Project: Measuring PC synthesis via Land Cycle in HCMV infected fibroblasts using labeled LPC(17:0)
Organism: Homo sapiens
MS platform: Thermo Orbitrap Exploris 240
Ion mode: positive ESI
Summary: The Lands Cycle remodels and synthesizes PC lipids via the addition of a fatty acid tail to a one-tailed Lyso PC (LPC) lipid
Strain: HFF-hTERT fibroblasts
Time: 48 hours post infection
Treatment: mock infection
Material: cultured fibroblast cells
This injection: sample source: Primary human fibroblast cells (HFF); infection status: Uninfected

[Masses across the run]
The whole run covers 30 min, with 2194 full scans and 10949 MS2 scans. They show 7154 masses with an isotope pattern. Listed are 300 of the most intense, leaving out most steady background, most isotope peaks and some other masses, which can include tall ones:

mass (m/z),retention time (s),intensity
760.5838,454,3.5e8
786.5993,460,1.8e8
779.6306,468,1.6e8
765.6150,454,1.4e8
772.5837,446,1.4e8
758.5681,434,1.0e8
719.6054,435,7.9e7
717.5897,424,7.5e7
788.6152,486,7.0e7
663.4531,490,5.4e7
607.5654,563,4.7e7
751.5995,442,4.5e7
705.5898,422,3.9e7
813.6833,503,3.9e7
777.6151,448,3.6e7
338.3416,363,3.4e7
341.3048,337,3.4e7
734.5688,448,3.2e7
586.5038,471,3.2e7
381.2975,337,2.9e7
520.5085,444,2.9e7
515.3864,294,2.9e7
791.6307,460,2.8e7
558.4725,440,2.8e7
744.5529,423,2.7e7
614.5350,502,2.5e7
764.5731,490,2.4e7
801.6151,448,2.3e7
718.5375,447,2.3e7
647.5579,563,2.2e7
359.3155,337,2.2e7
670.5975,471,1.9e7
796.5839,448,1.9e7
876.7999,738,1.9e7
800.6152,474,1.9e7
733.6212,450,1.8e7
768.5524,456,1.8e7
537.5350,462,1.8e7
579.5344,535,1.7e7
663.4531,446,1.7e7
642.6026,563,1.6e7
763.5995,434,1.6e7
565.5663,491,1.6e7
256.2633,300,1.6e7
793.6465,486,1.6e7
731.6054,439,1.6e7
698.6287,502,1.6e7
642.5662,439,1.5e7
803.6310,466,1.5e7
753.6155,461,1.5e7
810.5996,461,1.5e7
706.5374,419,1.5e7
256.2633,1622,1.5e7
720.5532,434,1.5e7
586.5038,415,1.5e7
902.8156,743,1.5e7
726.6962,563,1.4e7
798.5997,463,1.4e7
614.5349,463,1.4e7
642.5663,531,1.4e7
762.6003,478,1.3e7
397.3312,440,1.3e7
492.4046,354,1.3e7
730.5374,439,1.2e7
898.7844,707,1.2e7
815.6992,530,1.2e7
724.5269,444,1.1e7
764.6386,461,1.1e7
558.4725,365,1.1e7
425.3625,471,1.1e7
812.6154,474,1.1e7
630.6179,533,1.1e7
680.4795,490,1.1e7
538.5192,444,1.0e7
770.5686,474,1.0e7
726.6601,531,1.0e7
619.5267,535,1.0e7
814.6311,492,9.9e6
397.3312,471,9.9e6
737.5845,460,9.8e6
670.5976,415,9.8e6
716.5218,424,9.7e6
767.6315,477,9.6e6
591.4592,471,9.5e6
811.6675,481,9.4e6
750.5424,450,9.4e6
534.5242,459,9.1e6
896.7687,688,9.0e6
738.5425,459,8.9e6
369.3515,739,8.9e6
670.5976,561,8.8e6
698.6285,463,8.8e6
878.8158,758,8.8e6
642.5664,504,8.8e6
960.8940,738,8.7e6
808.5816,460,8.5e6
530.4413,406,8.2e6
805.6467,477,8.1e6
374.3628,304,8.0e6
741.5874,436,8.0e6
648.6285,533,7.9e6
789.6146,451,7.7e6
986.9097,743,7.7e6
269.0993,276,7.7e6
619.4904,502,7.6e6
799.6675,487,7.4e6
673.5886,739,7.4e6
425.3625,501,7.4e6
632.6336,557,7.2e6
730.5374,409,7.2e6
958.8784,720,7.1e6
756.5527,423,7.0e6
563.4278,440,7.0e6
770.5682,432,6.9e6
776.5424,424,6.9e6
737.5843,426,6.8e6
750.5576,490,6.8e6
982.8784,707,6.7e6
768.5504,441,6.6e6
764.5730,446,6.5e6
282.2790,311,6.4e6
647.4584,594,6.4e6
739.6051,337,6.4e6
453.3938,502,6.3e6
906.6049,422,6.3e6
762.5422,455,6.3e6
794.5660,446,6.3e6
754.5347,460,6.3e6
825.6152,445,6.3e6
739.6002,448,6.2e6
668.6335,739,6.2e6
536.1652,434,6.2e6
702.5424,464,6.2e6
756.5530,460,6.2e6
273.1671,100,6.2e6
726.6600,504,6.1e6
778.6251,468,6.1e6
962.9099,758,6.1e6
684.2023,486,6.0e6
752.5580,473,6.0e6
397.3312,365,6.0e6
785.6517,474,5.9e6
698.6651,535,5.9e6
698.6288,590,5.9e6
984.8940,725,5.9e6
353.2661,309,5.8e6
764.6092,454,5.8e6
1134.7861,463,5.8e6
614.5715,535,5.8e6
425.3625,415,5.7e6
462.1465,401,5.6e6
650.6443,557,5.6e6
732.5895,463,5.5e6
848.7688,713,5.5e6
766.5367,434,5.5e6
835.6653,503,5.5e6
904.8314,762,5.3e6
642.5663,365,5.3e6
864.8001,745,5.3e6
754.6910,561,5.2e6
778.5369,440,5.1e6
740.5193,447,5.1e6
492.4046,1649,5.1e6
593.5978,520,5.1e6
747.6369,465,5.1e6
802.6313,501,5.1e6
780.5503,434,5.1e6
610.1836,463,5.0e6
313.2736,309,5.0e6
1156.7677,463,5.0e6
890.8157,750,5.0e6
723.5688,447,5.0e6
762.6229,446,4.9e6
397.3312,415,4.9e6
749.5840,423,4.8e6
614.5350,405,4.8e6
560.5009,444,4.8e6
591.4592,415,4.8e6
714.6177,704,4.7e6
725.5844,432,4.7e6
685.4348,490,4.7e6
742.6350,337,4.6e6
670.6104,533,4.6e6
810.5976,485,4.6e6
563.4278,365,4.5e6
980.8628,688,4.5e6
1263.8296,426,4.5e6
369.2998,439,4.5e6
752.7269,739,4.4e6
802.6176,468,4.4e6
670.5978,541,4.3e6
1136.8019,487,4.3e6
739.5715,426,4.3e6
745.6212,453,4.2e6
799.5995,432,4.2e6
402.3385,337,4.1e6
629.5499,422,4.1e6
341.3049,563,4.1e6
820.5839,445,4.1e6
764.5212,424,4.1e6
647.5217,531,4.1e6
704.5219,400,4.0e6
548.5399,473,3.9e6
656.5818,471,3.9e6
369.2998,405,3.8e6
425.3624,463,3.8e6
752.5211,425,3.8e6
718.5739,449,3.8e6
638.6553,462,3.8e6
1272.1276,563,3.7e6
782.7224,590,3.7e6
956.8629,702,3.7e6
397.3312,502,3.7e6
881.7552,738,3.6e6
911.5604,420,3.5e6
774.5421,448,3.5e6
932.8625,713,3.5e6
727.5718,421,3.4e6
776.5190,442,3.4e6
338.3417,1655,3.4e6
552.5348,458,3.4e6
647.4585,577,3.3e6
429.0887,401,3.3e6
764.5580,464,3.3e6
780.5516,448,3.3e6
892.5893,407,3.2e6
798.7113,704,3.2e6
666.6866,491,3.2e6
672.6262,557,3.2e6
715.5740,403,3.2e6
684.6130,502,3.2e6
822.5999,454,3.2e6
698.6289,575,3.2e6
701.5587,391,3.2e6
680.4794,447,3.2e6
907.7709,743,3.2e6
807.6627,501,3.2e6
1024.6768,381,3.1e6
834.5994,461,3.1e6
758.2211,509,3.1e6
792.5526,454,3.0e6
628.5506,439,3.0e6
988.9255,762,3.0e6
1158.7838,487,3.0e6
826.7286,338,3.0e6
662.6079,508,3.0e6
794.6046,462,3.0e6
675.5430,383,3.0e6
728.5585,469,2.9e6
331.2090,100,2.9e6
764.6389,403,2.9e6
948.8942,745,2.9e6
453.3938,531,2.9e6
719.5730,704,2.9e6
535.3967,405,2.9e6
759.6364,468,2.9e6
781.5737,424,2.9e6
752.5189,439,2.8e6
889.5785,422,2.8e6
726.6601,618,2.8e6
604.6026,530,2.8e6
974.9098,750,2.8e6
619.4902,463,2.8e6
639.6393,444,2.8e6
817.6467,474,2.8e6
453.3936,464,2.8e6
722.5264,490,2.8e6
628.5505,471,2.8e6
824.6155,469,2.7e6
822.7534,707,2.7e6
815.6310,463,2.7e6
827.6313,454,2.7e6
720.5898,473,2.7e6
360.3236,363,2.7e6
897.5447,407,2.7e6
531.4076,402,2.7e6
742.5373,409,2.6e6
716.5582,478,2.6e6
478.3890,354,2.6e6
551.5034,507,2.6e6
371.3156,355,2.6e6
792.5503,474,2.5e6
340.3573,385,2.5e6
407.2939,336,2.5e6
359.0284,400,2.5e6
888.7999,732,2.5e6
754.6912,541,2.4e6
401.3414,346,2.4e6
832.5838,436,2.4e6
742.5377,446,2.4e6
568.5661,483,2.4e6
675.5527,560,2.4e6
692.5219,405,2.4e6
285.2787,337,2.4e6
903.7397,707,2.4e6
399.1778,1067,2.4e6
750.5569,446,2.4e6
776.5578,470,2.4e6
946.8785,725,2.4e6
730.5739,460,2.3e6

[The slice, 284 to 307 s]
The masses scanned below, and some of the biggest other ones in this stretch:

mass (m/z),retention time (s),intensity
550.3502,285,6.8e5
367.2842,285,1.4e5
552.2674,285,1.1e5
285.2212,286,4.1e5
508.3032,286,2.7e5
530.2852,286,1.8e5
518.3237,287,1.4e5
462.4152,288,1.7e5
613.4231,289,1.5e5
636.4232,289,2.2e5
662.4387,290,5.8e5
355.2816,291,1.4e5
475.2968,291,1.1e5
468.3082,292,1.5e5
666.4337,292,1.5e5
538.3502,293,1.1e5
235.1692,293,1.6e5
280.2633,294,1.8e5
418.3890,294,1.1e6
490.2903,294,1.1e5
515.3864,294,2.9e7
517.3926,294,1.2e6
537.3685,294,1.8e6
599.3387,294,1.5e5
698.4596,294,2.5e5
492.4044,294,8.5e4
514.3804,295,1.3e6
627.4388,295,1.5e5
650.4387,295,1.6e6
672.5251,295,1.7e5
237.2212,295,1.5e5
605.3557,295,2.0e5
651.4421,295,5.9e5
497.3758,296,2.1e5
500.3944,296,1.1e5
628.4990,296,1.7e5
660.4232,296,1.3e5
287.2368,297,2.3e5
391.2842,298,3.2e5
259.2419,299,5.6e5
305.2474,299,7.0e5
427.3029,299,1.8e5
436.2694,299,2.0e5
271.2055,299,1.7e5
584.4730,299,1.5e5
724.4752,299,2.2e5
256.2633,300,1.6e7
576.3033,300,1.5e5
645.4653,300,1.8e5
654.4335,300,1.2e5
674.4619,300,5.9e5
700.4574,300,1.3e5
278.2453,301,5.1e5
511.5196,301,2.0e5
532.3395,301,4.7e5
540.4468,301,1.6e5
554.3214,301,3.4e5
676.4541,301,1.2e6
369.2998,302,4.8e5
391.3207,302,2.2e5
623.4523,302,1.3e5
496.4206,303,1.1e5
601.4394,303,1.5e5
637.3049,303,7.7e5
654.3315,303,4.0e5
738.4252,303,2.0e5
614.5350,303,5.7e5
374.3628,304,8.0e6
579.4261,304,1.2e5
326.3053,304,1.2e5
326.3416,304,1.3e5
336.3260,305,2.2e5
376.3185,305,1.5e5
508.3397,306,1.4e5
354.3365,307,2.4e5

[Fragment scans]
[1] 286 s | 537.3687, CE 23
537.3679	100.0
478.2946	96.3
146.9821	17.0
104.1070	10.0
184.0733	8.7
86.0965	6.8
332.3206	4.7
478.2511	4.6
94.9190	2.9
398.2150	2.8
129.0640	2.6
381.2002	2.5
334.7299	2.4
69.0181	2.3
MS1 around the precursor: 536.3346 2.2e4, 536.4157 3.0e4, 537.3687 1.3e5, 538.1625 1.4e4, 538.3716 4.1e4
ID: Mass differences fit C3H9N to 478.2946.

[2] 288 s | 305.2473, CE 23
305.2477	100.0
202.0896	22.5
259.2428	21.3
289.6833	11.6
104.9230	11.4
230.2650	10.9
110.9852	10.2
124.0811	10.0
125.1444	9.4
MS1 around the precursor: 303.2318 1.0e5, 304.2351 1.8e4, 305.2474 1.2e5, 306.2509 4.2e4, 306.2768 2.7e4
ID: Mass differences fit CH2O2 to 259.2428. Ion formula probably C20H33O2+.

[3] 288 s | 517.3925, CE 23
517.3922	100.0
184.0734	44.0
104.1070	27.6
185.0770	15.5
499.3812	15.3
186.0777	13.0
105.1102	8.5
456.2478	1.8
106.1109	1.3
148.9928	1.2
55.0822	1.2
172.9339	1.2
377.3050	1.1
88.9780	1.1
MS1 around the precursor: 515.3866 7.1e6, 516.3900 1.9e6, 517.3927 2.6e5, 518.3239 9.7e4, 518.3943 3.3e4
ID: Mass differences fit H2O to 499.3812.

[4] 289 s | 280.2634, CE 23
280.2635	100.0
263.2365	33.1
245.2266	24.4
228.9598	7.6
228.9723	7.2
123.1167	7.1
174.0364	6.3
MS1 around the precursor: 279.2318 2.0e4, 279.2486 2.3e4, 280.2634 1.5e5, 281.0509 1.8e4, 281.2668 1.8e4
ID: The ion is C18H34NO+.

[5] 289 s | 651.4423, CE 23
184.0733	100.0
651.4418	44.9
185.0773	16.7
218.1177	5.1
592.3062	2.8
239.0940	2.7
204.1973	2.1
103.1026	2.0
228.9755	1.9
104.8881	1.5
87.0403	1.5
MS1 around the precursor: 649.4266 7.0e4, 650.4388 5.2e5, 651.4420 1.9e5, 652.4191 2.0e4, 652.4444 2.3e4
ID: The ion is C33H65NO9P+. Likely class: Glycerophospholipids. The selected precursor is its M+1 isotope peak.

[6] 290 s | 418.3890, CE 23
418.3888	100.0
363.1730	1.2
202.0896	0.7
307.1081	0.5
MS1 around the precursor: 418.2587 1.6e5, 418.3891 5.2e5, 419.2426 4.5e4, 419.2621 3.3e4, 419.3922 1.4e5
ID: Ion formula probably C24H52NO4+. This ion alone may not settle the call.

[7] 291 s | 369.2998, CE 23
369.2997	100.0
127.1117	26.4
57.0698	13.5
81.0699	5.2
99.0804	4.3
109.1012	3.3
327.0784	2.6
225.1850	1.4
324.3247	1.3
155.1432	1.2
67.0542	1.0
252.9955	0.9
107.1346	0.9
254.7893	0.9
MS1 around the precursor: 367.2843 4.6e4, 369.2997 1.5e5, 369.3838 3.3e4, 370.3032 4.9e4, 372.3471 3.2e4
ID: Ion formula probably C22H41O4+.

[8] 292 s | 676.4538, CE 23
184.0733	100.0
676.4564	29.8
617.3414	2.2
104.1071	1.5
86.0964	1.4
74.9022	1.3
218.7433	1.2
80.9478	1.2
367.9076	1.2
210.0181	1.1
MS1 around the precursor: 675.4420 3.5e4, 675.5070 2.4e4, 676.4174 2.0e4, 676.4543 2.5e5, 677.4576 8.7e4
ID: Ion formula probably C35H67NO9P+.

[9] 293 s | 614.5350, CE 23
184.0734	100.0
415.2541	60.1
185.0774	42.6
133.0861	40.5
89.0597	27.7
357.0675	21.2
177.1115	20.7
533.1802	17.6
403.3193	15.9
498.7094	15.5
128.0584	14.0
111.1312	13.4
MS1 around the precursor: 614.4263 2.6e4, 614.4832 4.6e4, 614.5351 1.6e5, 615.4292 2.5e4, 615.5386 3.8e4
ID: Not annotated.

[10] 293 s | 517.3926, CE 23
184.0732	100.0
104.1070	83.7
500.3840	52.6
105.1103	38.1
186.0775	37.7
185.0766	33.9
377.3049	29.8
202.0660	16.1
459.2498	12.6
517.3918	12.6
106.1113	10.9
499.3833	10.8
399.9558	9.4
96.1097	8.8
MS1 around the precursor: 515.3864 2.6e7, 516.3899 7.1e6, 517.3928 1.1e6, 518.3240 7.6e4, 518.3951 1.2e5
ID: Mass differences fit H2O to 499.3833.

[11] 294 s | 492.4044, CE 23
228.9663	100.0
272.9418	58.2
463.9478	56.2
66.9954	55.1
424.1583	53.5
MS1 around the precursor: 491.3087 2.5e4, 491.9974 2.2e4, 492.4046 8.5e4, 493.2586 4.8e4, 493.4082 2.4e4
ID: Ion formula probably C30H54NO4+. A better scan would help confirm this.

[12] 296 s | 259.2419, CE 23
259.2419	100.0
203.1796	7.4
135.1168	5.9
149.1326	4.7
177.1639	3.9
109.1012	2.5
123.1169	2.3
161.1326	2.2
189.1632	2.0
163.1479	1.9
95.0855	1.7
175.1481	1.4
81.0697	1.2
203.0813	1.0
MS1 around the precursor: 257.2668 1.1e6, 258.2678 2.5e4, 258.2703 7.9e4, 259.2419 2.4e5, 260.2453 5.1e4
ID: Appears at about the same time as scan 2, which has this ion among its fragments, so it may be a piece formed before the scan. Without that clue: The ion is C19H31+.

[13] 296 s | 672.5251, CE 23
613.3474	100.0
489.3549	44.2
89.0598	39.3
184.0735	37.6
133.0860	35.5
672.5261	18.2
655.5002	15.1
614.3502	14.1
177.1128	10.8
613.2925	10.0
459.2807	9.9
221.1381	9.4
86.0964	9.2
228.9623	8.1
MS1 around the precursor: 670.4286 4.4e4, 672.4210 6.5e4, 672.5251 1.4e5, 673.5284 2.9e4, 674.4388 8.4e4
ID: Mass differences fit NH3 to 655.5002.

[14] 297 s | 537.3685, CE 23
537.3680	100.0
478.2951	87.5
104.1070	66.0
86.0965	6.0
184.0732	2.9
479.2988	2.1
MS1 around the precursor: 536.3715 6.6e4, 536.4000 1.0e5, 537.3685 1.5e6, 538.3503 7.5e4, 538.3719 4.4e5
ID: Mass differences fit C3H9N to 478.2951.

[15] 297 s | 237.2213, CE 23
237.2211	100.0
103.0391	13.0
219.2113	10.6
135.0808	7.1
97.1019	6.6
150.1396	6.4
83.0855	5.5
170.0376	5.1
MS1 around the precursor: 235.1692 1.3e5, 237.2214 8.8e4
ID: Mass differences fit H2O to 219.2113. Assigned product ions: 219.2113 C16H27+, 97.1019 C7H13+. Ion formula probably C16H29O+.
Chance of each structure for C16H28O [M+H]+:
  1-[(1S)-3-methyl-1-bicyclo[3.3.1]nonanyl]cyclohexan-1-ol, CC1CC2CCCC(C3(O)CCCCC3)(C1)C2 26%
  2-methyl-1-oxaspiro[4.11]hexadec-3-ene, CC1C=CC2(CCCCCCCCCCC2)O1 4%
  something else 70%

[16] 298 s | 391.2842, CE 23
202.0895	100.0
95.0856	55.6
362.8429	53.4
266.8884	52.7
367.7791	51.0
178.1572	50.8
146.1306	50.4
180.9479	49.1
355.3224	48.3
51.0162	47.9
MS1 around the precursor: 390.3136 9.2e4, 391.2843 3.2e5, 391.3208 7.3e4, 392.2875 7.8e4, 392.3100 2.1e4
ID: Ion formula probably C24H39O4+. A better scan would help confirm this.

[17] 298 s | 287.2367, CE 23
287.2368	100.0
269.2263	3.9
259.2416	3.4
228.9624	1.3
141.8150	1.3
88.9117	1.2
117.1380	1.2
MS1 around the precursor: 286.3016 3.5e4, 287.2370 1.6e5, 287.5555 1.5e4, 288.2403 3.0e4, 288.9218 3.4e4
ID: Fragments: 269.2263 C20H29+, 259.2416 C19H31+. The ion is C20H31O+.

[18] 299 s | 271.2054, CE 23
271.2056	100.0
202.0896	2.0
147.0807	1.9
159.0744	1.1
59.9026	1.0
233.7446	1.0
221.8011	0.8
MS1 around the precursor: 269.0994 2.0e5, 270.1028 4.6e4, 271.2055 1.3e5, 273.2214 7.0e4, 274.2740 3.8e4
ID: The ion is C19H27O+. A better scan would help confirm this.

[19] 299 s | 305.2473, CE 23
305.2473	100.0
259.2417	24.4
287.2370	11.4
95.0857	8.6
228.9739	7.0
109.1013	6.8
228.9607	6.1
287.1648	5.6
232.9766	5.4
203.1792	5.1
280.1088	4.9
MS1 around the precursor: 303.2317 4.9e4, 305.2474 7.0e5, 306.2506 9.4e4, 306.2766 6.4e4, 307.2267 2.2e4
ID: The ion is C20H33O2+. Likely class: Prenol lipids.
Chance of each structure:
  CC12CCCCC1CCC1C2CCC2(C)C(C(=O)O)CCC12 as [M+H]+ 12%
  CC(=CC(=O)O)CCC1(C)C(C)CCC2(C)C1CCCC2(C)O as [M+H-H2O]+ 8%
  CC(C)=C1CCC2(C)C(CCC3C2CCCC3(C)C(=O)O)C1 as [M+H]+ 3%
  something else 77%

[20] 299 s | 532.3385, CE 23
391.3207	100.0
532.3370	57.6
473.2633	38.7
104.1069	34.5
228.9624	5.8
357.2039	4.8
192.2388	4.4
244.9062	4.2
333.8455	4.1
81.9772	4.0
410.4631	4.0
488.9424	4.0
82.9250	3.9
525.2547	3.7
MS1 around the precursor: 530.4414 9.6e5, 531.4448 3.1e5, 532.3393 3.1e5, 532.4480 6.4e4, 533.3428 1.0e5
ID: LPE 22:3, C27H50NO7P, [M+H]+; lysophosphatidylethanolamine by its class-specific fragments. Double-bond position and branching are not determined.

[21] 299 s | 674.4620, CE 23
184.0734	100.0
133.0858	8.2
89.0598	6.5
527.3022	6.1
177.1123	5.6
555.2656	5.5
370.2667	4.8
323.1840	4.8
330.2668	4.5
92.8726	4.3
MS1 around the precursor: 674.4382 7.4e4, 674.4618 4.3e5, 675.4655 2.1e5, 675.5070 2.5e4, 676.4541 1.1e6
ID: Not annotated.

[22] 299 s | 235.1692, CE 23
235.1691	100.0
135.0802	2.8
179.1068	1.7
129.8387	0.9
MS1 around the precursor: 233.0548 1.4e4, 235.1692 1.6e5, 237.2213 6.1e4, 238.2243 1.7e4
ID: The ion is C15H23O2+.

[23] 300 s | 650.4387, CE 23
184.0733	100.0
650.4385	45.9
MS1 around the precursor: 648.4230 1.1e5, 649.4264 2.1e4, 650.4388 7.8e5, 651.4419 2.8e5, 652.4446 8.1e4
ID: The ion is C33H65NO9P+. Likely class: Glycerophospholipids. A better scan would help confirm this.

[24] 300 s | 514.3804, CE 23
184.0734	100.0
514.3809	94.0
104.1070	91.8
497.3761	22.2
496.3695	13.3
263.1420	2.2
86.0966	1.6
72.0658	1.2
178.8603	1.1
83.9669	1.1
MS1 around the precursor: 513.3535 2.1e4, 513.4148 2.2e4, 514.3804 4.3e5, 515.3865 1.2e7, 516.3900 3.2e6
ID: Mass differences fit H2O to 496.3695.

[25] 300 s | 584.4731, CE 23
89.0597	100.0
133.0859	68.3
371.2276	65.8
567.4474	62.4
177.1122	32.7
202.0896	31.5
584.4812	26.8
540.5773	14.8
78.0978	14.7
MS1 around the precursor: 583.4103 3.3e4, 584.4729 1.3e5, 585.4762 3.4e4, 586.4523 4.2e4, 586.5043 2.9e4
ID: Mass differences fit NH3 to 567.4474. Tentatively CCCCCCCCCCCCCCOCCOCCOCCOCCOCCOCCOCCOCCO or a related isomer (C30H62O9, [M+NH4]+). Likely class: Organooxygen compounds.

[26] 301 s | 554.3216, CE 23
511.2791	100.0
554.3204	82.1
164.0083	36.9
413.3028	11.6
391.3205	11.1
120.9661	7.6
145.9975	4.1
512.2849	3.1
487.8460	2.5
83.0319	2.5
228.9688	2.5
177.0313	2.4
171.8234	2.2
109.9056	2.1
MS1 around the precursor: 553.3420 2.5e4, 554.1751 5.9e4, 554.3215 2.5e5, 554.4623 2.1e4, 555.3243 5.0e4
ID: Elutes with scan 20, and together they fit one molecule, C27H50NO7P, as [M+H]+ there and [M+Na]+ here. Mass differences fit C2H8NO4P to 413.3028. Probably PE O-22:3, C27H50NO7P, as [M+Na]+.

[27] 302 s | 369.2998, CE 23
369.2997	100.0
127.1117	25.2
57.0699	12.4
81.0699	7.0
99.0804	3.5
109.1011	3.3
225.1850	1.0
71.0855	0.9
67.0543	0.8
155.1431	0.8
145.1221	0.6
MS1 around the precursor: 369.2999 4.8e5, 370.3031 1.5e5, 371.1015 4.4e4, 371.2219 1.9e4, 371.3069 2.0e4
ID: The ion is C22H41O4+. Likely class: Fatty Acyls.

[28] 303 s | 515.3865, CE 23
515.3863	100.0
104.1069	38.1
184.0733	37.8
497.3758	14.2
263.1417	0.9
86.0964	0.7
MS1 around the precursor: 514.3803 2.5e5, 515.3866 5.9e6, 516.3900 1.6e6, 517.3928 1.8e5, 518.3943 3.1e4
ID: Mass differences fit H2O to 497.3758. Ranked ion formulas (unconfirmed): C28H55N2O4S+ 0.52. If right, neutral C28H54N2O4S, [M+H]+.

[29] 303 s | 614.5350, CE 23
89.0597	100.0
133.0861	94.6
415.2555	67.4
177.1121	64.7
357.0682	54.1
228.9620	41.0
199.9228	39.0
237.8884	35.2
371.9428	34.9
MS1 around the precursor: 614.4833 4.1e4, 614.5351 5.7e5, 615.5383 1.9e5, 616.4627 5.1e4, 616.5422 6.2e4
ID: The ion is C36H72NO6+. A better scan would help confirm this.

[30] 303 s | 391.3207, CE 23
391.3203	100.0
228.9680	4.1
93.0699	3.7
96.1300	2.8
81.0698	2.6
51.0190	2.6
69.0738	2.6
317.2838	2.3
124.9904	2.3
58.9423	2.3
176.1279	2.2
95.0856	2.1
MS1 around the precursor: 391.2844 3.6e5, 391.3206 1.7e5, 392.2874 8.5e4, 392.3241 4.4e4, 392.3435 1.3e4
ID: Appears at about the same time as scan 20, which has this ion among its fragments, so it may be a piece formed before the scan. From this scan alone: Ion formula probably C25H43O3+. A better scan would help confirm this. The spectrum may be mixed.

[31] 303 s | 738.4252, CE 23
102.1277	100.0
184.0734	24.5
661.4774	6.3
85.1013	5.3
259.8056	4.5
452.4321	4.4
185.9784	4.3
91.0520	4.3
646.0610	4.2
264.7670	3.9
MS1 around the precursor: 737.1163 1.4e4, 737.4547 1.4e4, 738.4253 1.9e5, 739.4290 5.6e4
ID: Unassigned.

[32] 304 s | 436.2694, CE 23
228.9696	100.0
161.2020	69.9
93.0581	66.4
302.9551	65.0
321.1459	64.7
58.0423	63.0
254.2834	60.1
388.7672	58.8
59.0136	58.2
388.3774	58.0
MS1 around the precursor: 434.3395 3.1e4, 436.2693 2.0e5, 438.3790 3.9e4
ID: Ion formula probably C24H38NO6+. A better scan would help confirm this. Some main peaks are unassigned, so the spectrum may be mixed.

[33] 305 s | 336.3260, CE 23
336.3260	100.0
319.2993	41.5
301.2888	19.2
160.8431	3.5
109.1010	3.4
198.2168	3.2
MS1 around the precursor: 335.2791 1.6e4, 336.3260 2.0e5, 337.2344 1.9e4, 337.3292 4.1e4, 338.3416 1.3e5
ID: The ion is C22H42NO+.

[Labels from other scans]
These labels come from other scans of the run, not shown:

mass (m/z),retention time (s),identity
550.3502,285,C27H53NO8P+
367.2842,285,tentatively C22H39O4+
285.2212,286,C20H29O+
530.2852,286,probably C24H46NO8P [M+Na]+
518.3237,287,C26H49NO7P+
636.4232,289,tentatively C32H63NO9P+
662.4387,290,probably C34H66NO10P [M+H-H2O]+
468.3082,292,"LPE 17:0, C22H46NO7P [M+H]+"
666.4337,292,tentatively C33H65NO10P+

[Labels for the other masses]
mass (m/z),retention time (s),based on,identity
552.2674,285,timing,probably [M+2Na-H]+ of the molecule that gives 530.2852 (C24H46NO8P)
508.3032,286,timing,probably [M+H]+ of the molecule that gives 530.2852 (C24H46NO8P)
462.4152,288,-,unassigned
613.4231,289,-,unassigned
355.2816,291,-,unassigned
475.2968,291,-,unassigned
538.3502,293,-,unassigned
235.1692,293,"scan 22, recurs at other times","C15H23O2+ (perhaps background, or a peak's tail)"
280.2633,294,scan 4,C18H34NO+
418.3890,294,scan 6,tentatively C24H52NO4+
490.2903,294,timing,probably [M+Na]+ of the molecule that gives 468.3082 (LPE 17:0)
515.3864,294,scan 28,unassigned
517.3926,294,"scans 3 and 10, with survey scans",probably an isotope peak of 515.3864
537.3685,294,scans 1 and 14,unassigned
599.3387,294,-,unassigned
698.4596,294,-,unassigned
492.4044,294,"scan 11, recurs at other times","tentatively C30H54NO4+ (perhaps background, or a peak's tail)"
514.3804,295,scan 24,unassigned
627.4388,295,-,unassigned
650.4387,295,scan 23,probably C33H65NO9P+
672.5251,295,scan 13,unassigned
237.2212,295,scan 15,tentatively C16H29O+
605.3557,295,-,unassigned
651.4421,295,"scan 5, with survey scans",probably an isotope peak of 650.4387
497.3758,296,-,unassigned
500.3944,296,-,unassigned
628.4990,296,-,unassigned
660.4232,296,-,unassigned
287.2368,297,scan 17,C20H31O+
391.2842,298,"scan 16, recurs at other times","tentatively C24H39O4+ (perhaps background, or a peak's tail)"
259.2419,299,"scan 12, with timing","C19H31+, probably an in-source fragment of the molecule that gives 305.2474 (tentatively C20H33O2+)"
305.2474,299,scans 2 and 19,tentatively C20H33O2+
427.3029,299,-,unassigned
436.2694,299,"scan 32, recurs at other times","tentatively C24H38NO6+ (the spectrum may be mixed) (perhaps background, or a peak's tail)"
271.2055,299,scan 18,probably C19H27O+
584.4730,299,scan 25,"tentatively CCCCCCCCCCCCCCOCCOCCOCCOCCOCCOCCOCCOCCO or an isomer, C30H62O9 [M+NH4]+, usually a lab contaminant"
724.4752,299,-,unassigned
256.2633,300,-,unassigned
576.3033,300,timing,probably [M+2Na-H]+ of the molecule that gives 532.3395 (LPE 22:3)
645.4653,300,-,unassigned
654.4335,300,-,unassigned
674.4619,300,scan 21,unassigned
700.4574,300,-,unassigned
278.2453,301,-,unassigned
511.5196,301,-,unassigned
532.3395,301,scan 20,"LPE 22:3, C27H50NO7P [M+H]+"
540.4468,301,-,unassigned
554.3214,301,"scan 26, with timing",probably [M+Na]+ of the molecule that gives 532.3395 (LPE 22:3)
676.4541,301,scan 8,tentatively C35H67NO9P+
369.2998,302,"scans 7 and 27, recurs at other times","tentatively C22H41O4+ (perhaps background, or a peak's tail)"
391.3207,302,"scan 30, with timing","C25H43O3+, probably an in-source fragment of the molecule that gives 532.3395 (LPE 22:3)"
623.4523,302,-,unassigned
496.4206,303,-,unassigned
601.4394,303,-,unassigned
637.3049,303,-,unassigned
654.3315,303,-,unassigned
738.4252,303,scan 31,unassigned
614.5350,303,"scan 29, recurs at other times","probably C36H72NO6+ (perhaps background, or a peak's tail)"
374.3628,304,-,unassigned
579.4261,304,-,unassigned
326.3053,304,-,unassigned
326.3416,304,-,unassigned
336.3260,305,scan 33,C22H42NO+
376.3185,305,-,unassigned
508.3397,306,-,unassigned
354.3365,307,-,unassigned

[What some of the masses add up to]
- At 286 s, 3 masses probably come from one molecule, C24H46NO8P: 530.2852 [M+Na]+, 508.3032 [M+H]+ and 552.2674 [M+2Na-H]+.
- At 292 s, 2 masses probably come from one molecule, LPE 17:0 (C22H46NO7P): 468.3082 [M+H]+ and 490.2903 [M+Na]+.
- At 301 s, 4 masses probably come from one molecule, LPE 22:3 (C27H50NO7P): 532.3395 [M+H]+, 554.3214 [M+Na]+, 576.3033 [M+2Na-H]+ and 391.3207 fragment.